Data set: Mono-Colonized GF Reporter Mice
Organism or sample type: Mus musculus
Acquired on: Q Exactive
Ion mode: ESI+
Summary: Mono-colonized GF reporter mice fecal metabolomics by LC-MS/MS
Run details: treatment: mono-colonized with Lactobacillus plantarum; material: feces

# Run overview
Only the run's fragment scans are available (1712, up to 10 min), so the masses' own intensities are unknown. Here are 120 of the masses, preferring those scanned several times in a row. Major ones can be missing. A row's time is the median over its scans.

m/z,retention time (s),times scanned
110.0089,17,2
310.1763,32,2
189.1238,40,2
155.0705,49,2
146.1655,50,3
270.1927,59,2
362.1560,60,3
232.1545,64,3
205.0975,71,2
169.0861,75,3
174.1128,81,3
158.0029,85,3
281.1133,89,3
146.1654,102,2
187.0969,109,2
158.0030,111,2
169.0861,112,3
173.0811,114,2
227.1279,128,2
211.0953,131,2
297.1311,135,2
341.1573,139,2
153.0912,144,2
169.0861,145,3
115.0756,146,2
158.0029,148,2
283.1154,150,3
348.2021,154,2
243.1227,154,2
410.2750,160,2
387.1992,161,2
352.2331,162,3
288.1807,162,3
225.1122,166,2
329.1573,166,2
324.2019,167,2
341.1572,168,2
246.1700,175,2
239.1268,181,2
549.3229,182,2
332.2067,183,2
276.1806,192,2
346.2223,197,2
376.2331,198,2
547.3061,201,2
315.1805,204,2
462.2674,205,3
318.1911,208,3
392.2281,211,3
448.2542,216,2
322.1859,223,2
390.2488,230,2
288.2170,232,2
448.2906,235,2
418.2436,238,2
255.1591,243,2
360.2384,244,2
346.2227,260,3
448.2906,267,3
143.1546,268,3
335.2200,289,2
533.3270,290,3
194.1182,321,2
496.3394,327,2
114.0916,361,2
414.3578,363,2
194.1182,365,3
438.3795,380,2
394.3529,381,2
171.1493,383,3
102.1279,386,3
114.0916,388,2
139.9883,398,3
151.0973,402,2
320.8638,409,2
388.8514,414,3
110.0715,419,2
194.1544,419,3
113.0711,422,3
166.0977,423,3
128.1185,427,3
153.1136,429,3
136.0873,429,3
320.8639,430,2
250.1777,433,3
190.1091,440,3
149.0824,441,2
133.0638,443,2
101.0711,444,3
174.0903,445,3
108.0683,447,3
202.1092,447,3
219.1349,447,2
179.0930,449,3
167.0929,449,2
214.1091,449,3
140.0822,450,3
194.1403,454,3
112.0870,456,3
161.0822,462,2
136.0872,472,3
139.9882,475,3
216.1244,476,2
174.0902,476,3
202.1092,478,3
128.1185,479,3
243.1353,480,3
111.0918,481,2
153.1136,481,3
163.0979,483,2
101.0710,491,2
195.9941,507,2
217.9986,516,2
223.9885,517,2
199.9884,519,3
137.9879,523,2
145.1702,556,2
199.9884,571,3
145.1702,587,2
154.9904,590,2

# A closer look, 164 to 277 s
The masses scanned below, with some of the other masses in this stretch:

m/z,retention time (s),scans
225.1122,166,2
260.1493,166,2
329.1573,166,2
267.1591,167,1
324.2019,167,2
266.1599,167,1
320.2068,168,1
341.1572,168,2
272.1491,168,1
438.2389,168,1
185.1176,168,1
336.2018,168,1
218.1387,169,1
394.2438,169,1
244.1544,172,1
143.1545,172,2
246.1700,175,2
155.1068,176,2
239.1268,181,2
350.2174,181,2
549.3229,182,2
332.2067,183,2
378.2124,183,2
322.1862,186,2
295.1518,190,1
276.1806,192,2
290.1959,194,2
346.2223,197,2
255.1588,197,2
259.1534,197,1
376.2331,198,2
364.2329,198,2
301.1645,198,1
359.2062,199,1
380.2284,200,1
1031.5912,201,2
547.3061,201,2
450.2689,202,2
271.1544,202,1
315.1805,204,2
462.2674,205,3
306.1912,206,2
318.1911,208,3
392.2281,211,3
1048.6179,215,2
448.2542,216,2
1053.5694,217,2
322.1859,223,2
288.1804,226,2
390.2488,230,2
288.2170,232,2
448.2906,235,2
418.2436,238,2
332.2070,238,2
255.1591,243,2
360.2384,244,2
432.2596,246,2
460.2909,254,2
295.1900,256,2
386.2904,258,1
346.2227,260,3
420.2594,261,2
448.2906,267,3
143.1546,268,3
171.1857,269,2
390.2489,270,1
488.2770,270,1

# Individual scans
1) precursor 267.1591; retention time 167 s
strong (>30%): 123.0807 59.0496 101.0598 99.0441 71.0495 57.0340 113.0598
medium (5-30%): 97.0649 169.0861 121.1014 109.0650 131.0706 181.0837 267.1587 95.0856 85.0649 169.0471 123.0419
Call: Ion formula C15H23O4+; adduct and structure open. Estimated probability 0.94.
Fragment ions:
  57.0340 C3H5O+
  59.0496 C3H7O+
  71.0495 C4H7O+ (C11H16O3 lost)
  85.0649 C5H9O+ (C10H14O3 lost)
  95.0856 C7H11+ (C8H12O4 lost)
  97.0649 C6H9O+ (C9H14O3 lost)
  99.0441 C5H7O2+ (C10H16O2 lost)
  101.0598 C5H9O2+ (C10H14O2 lost)
  109.0650 C7H9O+ (C8H14O3 lost)
  113.0598 C6H9O2+ (C9H14O2 lost)
  121.1014 C9H13+ (C6H10O4 lost)
  131.0706 C6H11O3+ (C9H12O lost)
  169.0861 C9H13O3+ (C6H10O lost)
  267.1587 precursor

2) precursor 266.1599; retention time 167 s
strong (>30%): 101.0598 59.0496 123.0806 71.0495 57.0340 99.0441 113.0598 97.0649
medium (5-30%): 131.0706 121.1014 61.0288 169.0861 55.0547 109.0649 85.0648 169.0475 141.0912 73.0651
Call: C11H24NO6+; most likely C11H20O6 as [M+NH4]+. No structure assigned. Estimated probability 0.90.
Fragment ions:
  55.0547 C4H7+
  57.0340 C3H5O+
  59.0496 C3H7O+
  61.0288 C2H5O2+
  71.0495 C4H7O+ (C7H17NO5 lost)
  73.0651 C4H9O+ (C7H15NO5 lost)
  85.0648 C5H9O+ (C6H15NO5 lost)
  97.0649 C6H9O+
  99.0441 C5H7O2+
  101.0598 C5H9O2+ (C6H15NO4 lost)
  109.0649 C7H9O+
  113.0598 C6H9O2+
  121.1014 C9H13+
  131.0706 C6H11O3+ (C5H13NO3 lost)
  141.0912 C8H13O2+
  169.0861 C9H13O3+

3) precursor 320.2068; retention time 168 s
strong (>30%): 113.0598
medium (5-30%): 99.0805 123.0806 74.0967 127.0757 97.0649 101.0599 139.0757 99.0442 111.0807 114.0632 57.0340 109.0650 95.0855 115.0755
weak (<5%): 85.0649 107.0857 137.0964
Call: Ion formula C15H30NO6+; adduct and structure open. Estimated probability 0.99.
Fragment ions:
  57.0340 C3H5O+
  85.0649 C5H9O+
  95.0855 C7H11+
  97.0649 C6H9O+
  99.0442 C5H7O2+
  99.0805 C6H11O+
  101.0599 C5H9O2+
  107.0857 C8H11+
  109.0650 C7H9O+
  111.0807 C7H11O+
  113.0598 C6H9O2+
  115.0755 C6H11O2+
  127.0757 C7H11O2+ (C8H19NO4 lost)
  137.0964 C9H13O+
  139.0757 C8H11O2+

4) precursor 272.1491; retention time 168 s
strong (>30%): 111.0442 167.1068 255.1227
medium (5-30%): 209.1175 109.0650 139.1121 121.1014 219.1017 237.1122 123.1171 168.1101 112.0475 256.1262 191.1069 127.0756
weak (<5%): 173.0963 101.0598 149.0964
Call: C13H22NO5+; most likely C13H18O5 as [M+NH4]+. No structure assigned. Estimated probability 0.99.
Fragment ions:
  101.0598 C5H9O2+ (C8H13NO3 lost)
  109.0650 C7H9O+ (C6H13NO4 lost)
  111.0442 C6H7O2+ (C7H15NO3 lost)
  121.1014 C9H13+ (C4H9NO5 lost)
  123.1171 C9H15+ (C4H7NO5 lost)
  127.0756 C7H11O2+ (C6H11NO3 lost)
  139.1121 C9H15O+ (C4H7NO4 lost)
  149.0964 C10H13O+ (C3H9NO4 lost)
  167.1068 C10H15O2+ (C3H7NO3 lost)
  173.0963 C12H13O+
  191.1069 C12H15O2+
  209.1175 C12H17O3+ (CH5NO2 lost)
  219.1017 C13H15O3+ (2 H2O + NH3 lost)
  237.1122 C13H17O4+ (H2O + NH3 lost)
  255.1227 C13H19O5+ (NH3 lost)

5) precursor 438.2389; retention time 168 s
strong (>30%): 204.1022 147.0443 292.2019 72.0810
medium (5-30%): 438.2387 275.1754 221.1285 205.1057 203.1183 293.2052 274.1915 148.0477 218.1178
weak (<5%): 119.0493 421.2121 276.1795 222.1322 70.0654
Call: [M+H]+, C25H31N3O4, O=C(C=Cc1ccc(O)cc1)NCCCCNCCCNC(=O)C=Cc1ccc(O)cc1, Dicoumaroyl Spermidine [level 2]. Class: Benzenoids / Benzene and substituted derivatives.
Fragment ions:
  72.0810 C4H10N+
  119.0493 C8H7O+ (piece *C=Cc1ccc(O)cc1)
  147.0443 C9H7O2+ coumaroyl acylium
  203.1183 C12H15N2O+
  204.1022 C12H14NO2+ (piece *CCCNC(=O)C=Cc1ccc(O)cc1)
  221.1285 C12H17N2O2+ (piece *NCCCNC(=O)C=Cc1ccc(O)cc1)
  274.1915 C16H24N3O+ (C9H8O3 lost)
  275.1754 C16H23N2O2+ (C9H9NO2 lost)
  292.2019 C16H26N3O2+ (C9H6O2 lost)
  421.2121 C25H29N2O4+ (NH3 lost)
  438.2387 precursor

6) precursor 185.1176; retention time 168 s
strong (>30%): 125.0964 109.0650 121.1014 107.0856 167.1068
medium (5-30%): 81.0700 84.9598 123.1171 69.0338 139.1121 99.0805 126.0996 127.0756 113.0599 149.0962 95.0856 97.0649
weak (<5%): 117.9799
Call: C10H17O3+; most likely C10H16O3 as [M+H]+. No structure assigned. Estimated probability 0.87.
Fragment ions:
  69.0338 C4H5O+ (C6H12O2 lost)
  81.0700 C6H9+ (C4H8O3 lost)
  95.0856 C7H11+ (C3H6O3 lost)
  97.0649 C6H9O+ (C4H8O2 lost)
  99.0805 C6H11O+ (C4H6O2 lost)
  107.0856 C8H11+ (C2H6O3 lost)
  109.0650 C7H9O+ (C3H8O2 lost)
  113.0599 C6H9O2+ (C4H8O lost)
  121.1014 C9H13+ (CH2O2 + H2O lost)
  123.1171 C9H15+ (CH2O3 lost)
  125.0964 C8H13O+ (C2H4O2 lost)
  127.0756 C7H11O2+ (C3H6O lost)
  139.1121 C9H15O+ (CH2O2 lost)
  149.0962 C10H13O+ (2 H2O lost)
  167.1068 C10H15O2+ (H2O lost)
Chance of each structure for C10H16O3 [M+H]+:
  3-isopropenyl-6-oxoheptanoic acid, C=C(C)C(CCC(C)=O)CC(=O)O (0.14)
  something else (0.86)

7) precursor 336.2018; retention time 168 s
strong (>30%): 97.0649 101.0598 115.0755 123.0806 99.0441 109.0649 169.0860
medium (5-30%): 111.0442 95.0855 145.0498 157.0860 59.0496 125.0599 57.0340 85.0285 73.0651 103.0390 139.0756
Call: Ion formula C15H30NO7+; adduct and structure open. Estimated probability 0.98.
Fragment ions:
  57.0340 C3H5O+
  59.0496 C3H7O+
  73.0651 C4H9O+
  85.0285 C4H5O2+
  95.0855 C7H11+
  97.0649 C6H9O+
  99.0441 C5H7O2+
  101.0598 C5H9O2+
  103.0390 C4H7O3+
  109.0649 C7H9O+
  111.0442 C6H7O2+
  115.0755 C6H11O2+
  125.0599 C7H9O2+
  139.0756 C8H11O2+
  145.0498 C6H9O4+ (C9H21NO3 lost)
  157.0860 C8H13O3+ (C7H17NO4 lost)
  169.0860 C9H13O3+

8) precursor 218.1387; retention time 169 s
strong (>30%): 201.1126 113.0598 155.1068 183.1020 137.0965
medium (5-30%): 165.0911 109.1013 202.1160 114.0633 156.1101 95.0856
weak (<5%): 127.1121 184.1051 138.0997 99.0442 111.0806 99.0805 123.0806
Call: Ion formula C10H20NO4+; adduct and structure open. Estimated probability 1.00.
Fragment ions:
  95.0856 C7H11+ (C3H9NO4 lost)
  109.1013 C8H13+ (C2H7NO4 lost)
  113.0598 C6H9O2+ (C4H11NO2 lost)
  127.1121 C8H15O+ (C2H5NO3 lost)
  137.0965 C9H13O+
  155.1068 C9H15O2+ (CH5NO2 lost)
  165.0911 C10H13O2+ (2 H2O + NH3 lost)
  183.1020 C10H15O3+ (H2O + NH3 lost)
  201.1126 C10H17O4+ (NH3 lost)

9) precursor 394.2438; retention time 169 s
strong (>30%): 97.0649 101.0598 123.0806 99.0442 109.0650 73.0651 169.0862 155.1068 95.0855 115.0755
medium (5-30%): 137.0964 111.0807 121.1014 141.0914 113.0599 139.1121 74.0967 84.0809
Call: C18H36NO8+; most likely C18H32O8 as [M+NH4]+. No structure assigned. Estimated probability 0.98.
Fragment ions:
  73.0651 C4H9O+
  95.0855 C7H11+
  97.0649 C6H9O+
  99.0442 C5H7O2+
  101.0598 C5H9O2+
  109.0650 C7H9O+
  111.0807 C7H11O+
  113.0599 C6H9O2+
  115.0755 C6H11O2+
  121.1014 C9H13+
  137.0964 C9H13O+
  139.1121 C9H15O+
  141.0914 C8H13O2+
  155.1068 C9H15O2+
  169.0862 C9H13O3+

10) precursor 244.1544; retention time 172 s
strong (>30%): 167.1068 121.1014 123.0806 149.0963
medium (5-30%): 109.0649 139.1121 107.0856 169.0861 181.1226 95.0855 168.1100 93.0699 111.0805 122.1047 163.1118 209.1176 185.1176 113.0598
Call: Ion formula C12H22NO4+; adduct and structure open. Estimated probability 1.00.
Fragment ions:
  93.0699 C7H9+ (C5H13NO4 lost)
  95.0855 C7H11+ (C5H11NO4 lost)
  107.0856 C8H11+ (C4H11NO4 lost)
  109.0649 C7H9O+ (C5H13NO3 lost)
  111.0805 C7H11O+ (C5H11NO3 lost)
  113.0598 C6H9O2+ (C6H13NO2 lost)
  121.1014 C9H13+ (C3H9NO4 lost)
  139.1121 C9H15O+ (C3H7NO3 lost)
  149.0963 C10H13O+
  163.1118 C11H15O+
  167.1068 C10H15O2+ (C2H7NO2 lost)
  169.0861 C9H13O3+ (C3H9NO lost)
  181.1226 C11H17O2+ (CH5NO2 lost)
  185.1176 C10H17O3+ (C2H5NO lost)
  209.1176 C12H17O3+ (H2O + NH3 lost)

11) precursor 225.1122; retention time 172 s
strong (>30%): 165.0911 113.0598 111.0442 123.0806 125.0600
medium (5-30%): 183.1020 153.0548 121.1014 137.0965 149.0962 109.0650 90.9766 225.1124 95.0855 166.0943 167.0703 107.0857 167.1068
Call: Ion formula C12H17O4+; adduct and structure open. Estimated probability 1.00.
Fragment ions:
  95.0855 C7H11+ (C5H6O4 lost)
  107.0857 C8H11+ (C4H6O4 lost)
  109.0650 C7H9O+ (C5H8O3 lost)
  111.0442 C6H7O2+ (C6H10O2 lost)
  113.0598 C6H9O2+ (C6H8O2 lost)
  121.1014 C9H13+ (C3H4O4 lost)
  125.0600 C7H9O2+ (C5H8O2 lost)
  137.0965 C9H13O+ (C3H4O3 lost)
  149.0962 C10H13O+ (C2H4O3 lost)
  153.0548 C8H9O3+ (C4H8O lost)
  165.0911 C10H13O2+ (C2H4O2 lost)
  167.0703 C9H11O3+ (C3H6O lost)
  167.1068 C10H15O2+ (C2H2O2 lost)
  183.1020 C10H15O3+ (C2H2O lost)
  225.1124 precursor

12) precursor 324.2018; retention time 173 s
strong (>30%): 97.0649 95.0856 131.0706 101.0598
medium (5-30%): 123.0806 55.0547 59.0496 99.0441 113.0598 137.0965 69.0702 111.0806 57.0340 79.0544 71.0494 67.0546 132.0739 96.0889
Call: C14H30NO7+; most likely C14H26O7 as [M+NH4]+. No structure assigned. Estimated probability 0.92.
Fragment ions:
  55.0547 C4H7+
  57.0340 C3H5O+
  59.0496 C3H7O+
  67.0546 C5H7+
  69.0702 C5H9+
  71.0494 C4H7O+
  79.0544 C6H7+
  95.0856 C7H11+
  97.0649 C6H9O+
  99.0441 C5H7O2+
  101.0598 C5H9O2+
  111.0806 C7H11O+
  113.0598 C6H9O2+
  131.0706 C6H11O3+ (C8H19NO4 lost)
  137.0965 C9H13O+

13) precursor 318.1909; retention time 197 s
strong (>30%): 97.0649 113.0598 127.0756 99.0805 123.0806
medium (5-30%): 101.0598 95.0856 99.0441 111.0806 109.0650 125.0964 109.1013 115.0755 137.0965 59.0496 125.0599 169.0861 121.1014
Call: C15H28NO6+; most likely C15H24O6 as [M+NH4]+. No structure assigned. Estimated probability 0.95.
Fragment ions:
  59.0496 C3H7O+
  95.0856 C7H11+
  97.0649 C6H9O+
  99.0441 C5H7O2+
  99.0805 C6H11O+
  101.0598 C5H9O2+
  109.0650 C7H9O+
  109.1013 C8H13+
  111.0806 C7H11O+
  113.0598 C6H9O2+
  115.0755 C6H11O2+
  121.1014 C9H13+ (C6H15NO6 lost)
  125.0599 C7H9O2+ (C8H19NO4 lost)
  125.0964 C8H13O+ (C7H15NO5 lost)
  127.0756 C7H11O2+ (C8H17NO4 lost)
  137.0965 C9H13O+ (C6H15NO5 lost)
  169.0861 C9H13O3+ (C6H15NO3 lost)

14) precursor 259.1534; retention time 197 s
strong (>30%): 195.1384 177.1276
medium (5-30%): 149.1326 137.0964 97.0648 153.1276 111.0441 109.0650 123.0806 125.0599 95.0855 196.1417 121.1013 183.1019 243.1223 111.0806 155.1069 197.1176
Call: C13H23O5+; most likely C13H22O5 as [M+H]+. No structure assigned. Estimated probability 0.94.
Fragment ions:
  95.0855 C7H11+ (C6H12O5 lost)
  97.0648 C6H9O+ (C7H14O4 lost)
  109.0650 C7H9O+ (C6H14O4 lost)
  111.0441 C6H7O2+ (C7H16O3 lost)
  111.0806 C7H11O+ (C6H12O4 lost)
  121.1013 C9H13+ (C4H10O5 lost)
  125.0599 C7H9O2+ (C6H14O3 lost)
  137.0964 C9H13O+ (C4H10O4 lost)
  149.1326 C11H17+ (C2H6O5 lost)
  153.1276 C10H17O+ (C3H6O4 lost)
  155.1069 C9H15O2+ (C4H8O3 lost)
  177.1276 C12H17O+
  183.1019 C10H15O3+ (C3H8O2 lost)
  195.1384 C12H19O2+ (CH2O2 + H2O lost)
  197.1176 C11H17O3+ (C2H6O2 lost)
  243.1223 C12H19O5+ (CH4 lost)

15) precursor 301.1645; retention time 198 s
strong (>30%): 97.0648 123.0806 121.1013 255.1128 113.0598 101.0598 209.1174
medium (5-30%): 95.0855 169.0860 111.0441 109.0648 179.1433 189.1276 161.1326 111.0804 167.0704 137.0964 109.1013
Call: Ion formula C15H25O6+; adduct and structure open. Estimated probability 0.99.
Fragment ions:
  95.0855 C7H11+
  97.0648 C6H9O+
  101.0598 C5H9O2+
  109.0648 C7H9O+ (C8H16O5 lost)
  109.1013 C8H13+ (C7H12O6 lost)
  111.0441 C6H7O2+ (C9H18O4 lost)
  111.0804 C7H11O+ (C8H14O5 lost)
  113.0598 C6H9O2+ (C9H16O4 lost)
  121.1013 C9H13+ (C6H12O6 lost)
  137.0964 C9H13O+ (C6H12O5 lost)
  161.1326 C12H17+ (C3H8O6 lost)
  167.0704 C9H11O3+ (C6H14O3 lost)
  169.0860 C9H13O3+ (C6H12O3 lost)
  179.1433 C12H19O+ (C3H6O5 lost)
  189.1276 C13H17O+
  209.1174 C12H17O3+ (C3H8O3 lost)

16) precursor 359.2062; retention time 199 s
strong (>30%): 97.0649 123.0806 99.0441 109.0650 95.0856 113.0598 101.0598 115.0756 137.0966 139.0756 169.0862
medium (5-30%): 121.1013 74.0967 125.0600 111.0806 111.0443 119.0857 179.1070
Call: Ion formula C18H31O7+; adduct and structure open. Estimated probability 0.90.
Fragment ions:
  95.0856 C7H11+
  97.0649 C6H9O+
  99.0441 C5H7O2+
  101.0598 C5H9O2+
  109.0650 C7H9O+
  111.0443 C6H7O2+
  111.0806 C7H11O+
  113.0598 C6H9O2+
  115.0756 C6H11O2+
  119.0857 C9H11+
  121.1013 C9H13+
  125.0600 C7H9O2+
  137.0966 C9H13O+
  139.0756 C8H11O2+
  169.0862 C9H13O3+ (C9H18O4 lost)
  179.1070 C11H15O2+ (C7H16O5 lost)

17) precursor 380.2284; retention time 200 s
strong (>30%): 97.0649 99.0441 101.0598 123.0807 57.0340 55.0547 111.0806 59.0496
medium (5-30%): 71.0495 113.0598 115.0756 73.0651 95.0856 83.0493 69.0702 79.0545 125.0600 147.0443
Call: C17H34NO8+; most likely C17H30O8 as [M+NH4]+. No structure assigned. Estimated probability 0.97.
Fragment ions:
  55.0547 C4H7+
  57.0340 C3H5O+
  59.0496 C3H7O+
  69.0702 C5H9+
  71.0495 C4H7O+
  73.0651 C4H9O+
  79.0545 C6H7+
  83.0493 C5H7O+
  95.0856 C7H11+
  97.0649 C6H9O+
  99.0441 C5H7O2+
  101.0598 C5H9O2+
  111.0806 C7H11O+
  113.0598 C6H9O2+
  115.0756 C6H11O2+
  125.0600 C7H9O2+
  147.0443 C9H7O2+

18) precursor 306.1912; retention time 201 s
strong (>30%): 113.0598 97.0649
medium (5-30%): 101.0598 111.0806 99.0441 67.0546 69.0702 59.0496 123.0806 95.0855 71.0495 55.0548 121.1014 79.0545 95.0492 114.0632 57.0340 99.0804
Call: C14H28NO6+; most likely C14H24O6 as [M+NH4]+. No structure assigned. Estimated probability 0.97.
Fragment ions:
  55.0548 C4H7+
  57.0340 C3H5O+
  59.0496 C3H7O+
  67.0546 C5H7+
  69.0702 C5H9+
  71.0495 C4H7O+
  79.0545 C6H7+
  95.0492 C6H7O+
  95.0855 C7H11+
  97.0649 C6H9O+
  99.0441 C5H7O2+
  99.0804 C6H11O+
  101.0598 C5H9O2+
  111.0806 C7H11O+ (C7H17NO5 lost)
  113.0598 C6H9O2+ (C8H19NO4 lost)
  121.1014 C9H13+

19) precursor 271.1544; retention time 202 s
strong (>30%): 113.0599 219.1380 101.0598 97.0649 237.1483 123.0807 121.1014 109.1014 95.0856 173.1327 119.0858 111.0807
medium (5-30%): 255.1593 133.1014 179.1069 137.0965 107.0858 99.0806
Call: Ion formula C14H23O5+; adduct and structure open. Estimated probability 0.99.
Fragment ions:
  95.0856 C7H11+ (C7H12O5 lost)
  97.0649 C6H9O+ (C8H14O4 lost)
  99.0806 C6H11O+ (C8H12O4 lost)
  101.0598 C5H9O2+ (C9H14O3 lost)
  107.0858 C8H11+ (C6H12O5 lost)
  109.1014 C8H13+ (C6H10O5 lost)
  111.0807 C7H11O+ (C7H12O4 lost)
  113.0599 C6H9O2+ (C8H14O3 lost)
  119.0858 C9H11+ (C5H12O5 lost)
  121.1014 C9H13+ (C5H10O5 lost)
  133.1014 C10H13+ (C4H10O5 lost)
  137.0965 C9H13O+ (C5H10O4 lost)
  173.1327 C13H17+
  179.1069 C11H15O2+ (C3H8O3 lost)

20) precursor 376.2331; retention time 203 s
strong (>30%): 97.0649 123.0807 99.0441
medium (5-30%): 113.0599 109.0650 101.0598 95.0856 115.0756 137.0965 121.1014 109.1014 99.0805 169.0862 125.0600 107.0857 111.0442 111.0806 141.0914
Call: C18H34NO7+; most likely C18H30O7 as [M+NH4]+. No structure assigned. Estimated probability 0.94.
Fragment ions:
  95.0856 C7H11+
  97.0649 C6H9O+
  99.0441 C5H7O2+
  99.0805 C6H11O+
  101.0598 C5H9O2+
  107.0857 C8H11+
  109.0650 C7H9O+
  109.1014 C8H13+
  111.0442 C6H7O2+
  111.0806 C7H11O+
  113.0599 C6H9O2+
  115.0756 C6H11O2+
  121.1014 C9H13+
  125.0600 C7H9O2+
  137.0965 C9H13O+
  141.0914 C8H13O2+
  169.0862 C9H13O3+

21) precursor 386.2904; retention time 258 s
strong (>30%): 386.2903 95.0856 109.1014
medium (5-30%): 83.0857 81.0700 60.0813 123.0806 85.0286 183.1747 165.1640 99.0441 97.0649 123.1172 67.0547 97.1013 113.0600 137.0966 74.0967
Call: Ion formula C21H40NO5+; adduct and structure open. Estimated probability 0.94.
Fragment ions:
  60.0813 C3H10N+
  67.0547 C5H7+
  74.0967 C4H12N+
  81.0700 C6H9+
  83.0857 C6H11+
  85.0286 C4H5O2+
  95.0856 C7H11+
  97.0649 C6H9O+
  97.1013 C7H13+
  99.0441 C5H7O2+
  109.1014 C8H13+
  113.0600 C6H9O2+
  123.1172 C9H15+
  137.0966 C9H13O+
  165.1640 C12H21+
  183.1747 C12H23O+
  386.2903 precursor

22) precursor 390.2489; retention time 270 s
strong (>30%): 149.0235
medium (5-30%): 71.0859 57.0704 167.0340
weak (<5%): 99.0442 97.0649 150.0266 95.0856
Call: Best ion formula, uncertain: C19H36NO7+. This scan alone may not settle the call. Estimated probability 0.79.
Fragment ions:
  57.0704 C4H9+
  71.0859 C5H11+
  97.0649 C6H9O+
  99.0442 C5H7O2+
  149.0235 C8H5O3+
  167.0340 C8H7O4+

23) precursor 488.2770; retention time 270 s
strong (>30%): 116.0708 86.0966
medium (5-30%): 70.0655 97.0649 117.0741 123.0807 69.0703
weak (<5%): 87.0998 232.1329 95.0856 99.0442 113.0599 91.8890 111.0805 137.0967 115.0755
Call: Best ion formula, uncertain: C26H38N3O6+. This scan alone may not settle the call. Estimated probability 0.84.
Fragment ions:
  69.0703 C5H9+
  70.0655 C4H8N+
  86.0966 C5H12N+
  97.0649 C6H9O+
  116.0708 C5H10NO2+
  232.1329 C14H18NO2+

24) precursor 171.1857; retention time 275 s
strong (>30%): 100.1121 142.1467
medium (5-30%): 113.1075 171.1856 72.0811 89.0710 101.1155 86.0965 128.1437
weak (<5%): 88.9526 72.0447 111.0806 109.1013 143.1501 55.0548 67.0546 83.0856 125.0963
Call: C10H23N2+; most likely C10H22N2 as [M+H]+. No structure assigned. Estimated probability 0.88.
Fragment ions:
  72.0811 C4H10N+ (C6H13N lost)
  86.0965 C5H12N+ (C5H11N lost)
  100.1121 C6H14N+ (C4H9N lost)
  113.1075 C6H13N2+ (C4H10 lost)
  128.1437 C8H18N+ (C2H5N lost)
  171.1856 precursor
Chance of each structure for C10H22N2 [M+H]+:
  N,N,N',N'-tetraethylethene-1,2-diamine, CCN(C=CN(CC)CC)CC (0.17)
  something else (0.83)

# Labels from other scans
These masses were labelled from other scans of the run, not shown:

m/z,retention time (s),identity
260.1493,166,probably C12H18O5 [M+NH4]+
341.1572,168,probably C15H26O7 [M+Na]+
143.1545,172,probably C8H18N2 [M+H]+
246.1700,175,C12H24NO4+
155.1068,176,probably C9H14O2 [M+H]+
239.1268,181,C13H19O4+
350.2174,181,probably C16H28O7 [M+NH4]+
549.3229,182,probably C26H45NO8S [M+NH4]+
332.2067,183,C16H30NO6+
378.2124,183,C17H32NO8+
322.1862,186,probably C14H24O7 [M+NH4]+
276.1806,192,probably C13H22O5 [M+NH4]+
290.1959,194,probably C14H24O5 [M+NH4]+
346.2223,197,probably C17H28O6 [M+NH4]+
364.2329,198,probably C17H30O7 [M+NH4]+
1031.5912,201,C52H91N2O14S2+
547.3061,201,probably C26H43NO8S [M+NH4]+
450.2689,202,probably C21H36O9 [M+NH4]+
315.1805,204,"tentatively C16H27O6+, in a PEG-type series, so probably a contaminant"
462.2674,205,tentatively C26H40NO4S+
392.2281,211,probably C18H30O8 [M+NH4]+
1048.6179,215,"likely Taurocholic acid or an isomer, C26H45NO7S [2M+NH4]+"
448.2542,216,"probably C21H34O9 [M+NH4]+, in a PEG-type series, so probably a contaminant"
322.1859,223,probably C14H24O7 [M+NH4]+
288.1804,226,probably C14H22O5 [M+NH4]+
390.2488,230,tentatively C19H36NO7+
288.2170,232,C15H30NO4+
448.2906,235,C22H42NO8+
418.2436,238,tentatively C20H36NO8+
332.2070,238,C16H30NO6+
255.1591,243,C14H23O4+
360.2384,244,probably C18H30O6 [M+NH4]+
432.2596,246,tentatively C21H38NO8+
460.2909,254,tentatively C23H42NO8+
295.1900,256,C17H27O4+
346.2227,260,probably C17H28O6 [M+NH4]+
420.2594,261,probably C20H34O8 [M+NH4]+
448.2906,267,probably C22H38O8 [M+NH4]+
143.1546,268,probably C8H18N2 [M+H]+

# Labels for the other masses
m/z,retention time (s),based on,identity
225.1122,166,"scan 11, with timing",probably [M+H-H2O]+ of the molecule that gives 260.1493 (C12H18O5)
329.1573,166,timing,probably [M+Na]+ of the molecule that gives 324.2019 (C14H26O7)
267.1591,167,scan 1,C15H23O4+
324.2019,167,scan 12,probably C14H26O7 [M+NH4]+
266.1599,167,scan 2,probably C11H20O6 [M+NH4]+
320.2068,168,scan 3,C15H30NO6+
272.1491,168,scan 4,"probably C13H18O5 [M+NH4]+, in a PEG-type series, so probably a contaminant"
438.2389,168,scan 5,"putatively Dicoumaroyl Spermidine, C25H31N3O4 [M+H]+"
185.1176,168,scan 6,probably C10H16O3 [M+H]+
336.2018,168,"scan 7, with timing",probably [M+NH4]+ of the molecule that gives 341.1572 (C15H26O7)
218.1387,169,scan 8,C10H20NO4+
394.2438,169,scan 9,probably C18H32O8 [M+NH4]+
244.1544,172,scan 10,C12H22NO4+
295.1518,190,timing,probably [M+Na]+ of the molecule that gives 290.1959 (C14H24O5)
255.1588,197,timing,probably [M+H-H2O]+ of the molecule that gives 290.1959 (C14H24O5)
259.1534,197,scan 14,probably C13H22O5 [M+H]+
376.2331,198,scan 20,probably C18H30O7 [M+NH4]+
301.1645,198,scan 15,C15H25O6+
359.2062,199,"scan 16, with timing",probably [M+H]+ of the molecule that gives 376.2331 (C18H30O7)
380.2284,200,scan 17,"probably C17H30O8 [M+NH4]+, in a PEG-type series, so probably a contaminant"
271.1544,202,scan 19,"C14H23O5+, in a PEG-type series, so probably a contaminant"
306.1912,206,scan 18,probably C14H24O6 [M+NH4]+
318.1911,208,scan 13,probably C15H24O6 [M+NH4]+
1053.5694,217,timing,probably [2M+Na]+ of the molecule that gives 1048.6179 (likely Taurocholic acid or an isomer)
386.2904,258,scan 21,C21H40NO5+
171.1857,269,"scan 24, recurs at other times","probably C10H22N2 [M+H]+ (perhaps background, or a peak's tail)"
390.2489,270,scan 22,tentatively C19H36NO7+
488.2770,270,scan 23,tentatively C26H38N3O6+

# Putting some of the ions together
- At 166 s, 2 masses probably come from one molecule, C12H18O5: 260.1493 [M+NH4]+ and 225.1122 [M+H-H2O]+.
- At 167 s, 2 masses probably come from one molecule, C14H26O7: 324.2019 [M+NH4]+ and 329.1573 [M+Na]+.
- At 168 s, 2 masses probably come from one molecule, C15H26O7: 341.1572 [M+Na]+ and 336.2018 [M+NH4]+.
- At 194 s, 3 masses probably come from one molecule, C14H24O5: 290.1959 [M+NH4]+, 295.1518 [M+Na]+ and 255.1588 [M+H-H2O]+.
- At 198 s, 2 masses probably come from one molecule, C18H30O7: 376.2331 [M+NH4]+ and 359.2062 [M+H]+.
- At 215 s, 2 masses probably come from one molecule, likely Taurocholic acid or an isomer (C26H45NO7S): 1048.6179 [2M+NH4]+ and 1053.5694 [2M+Na]+.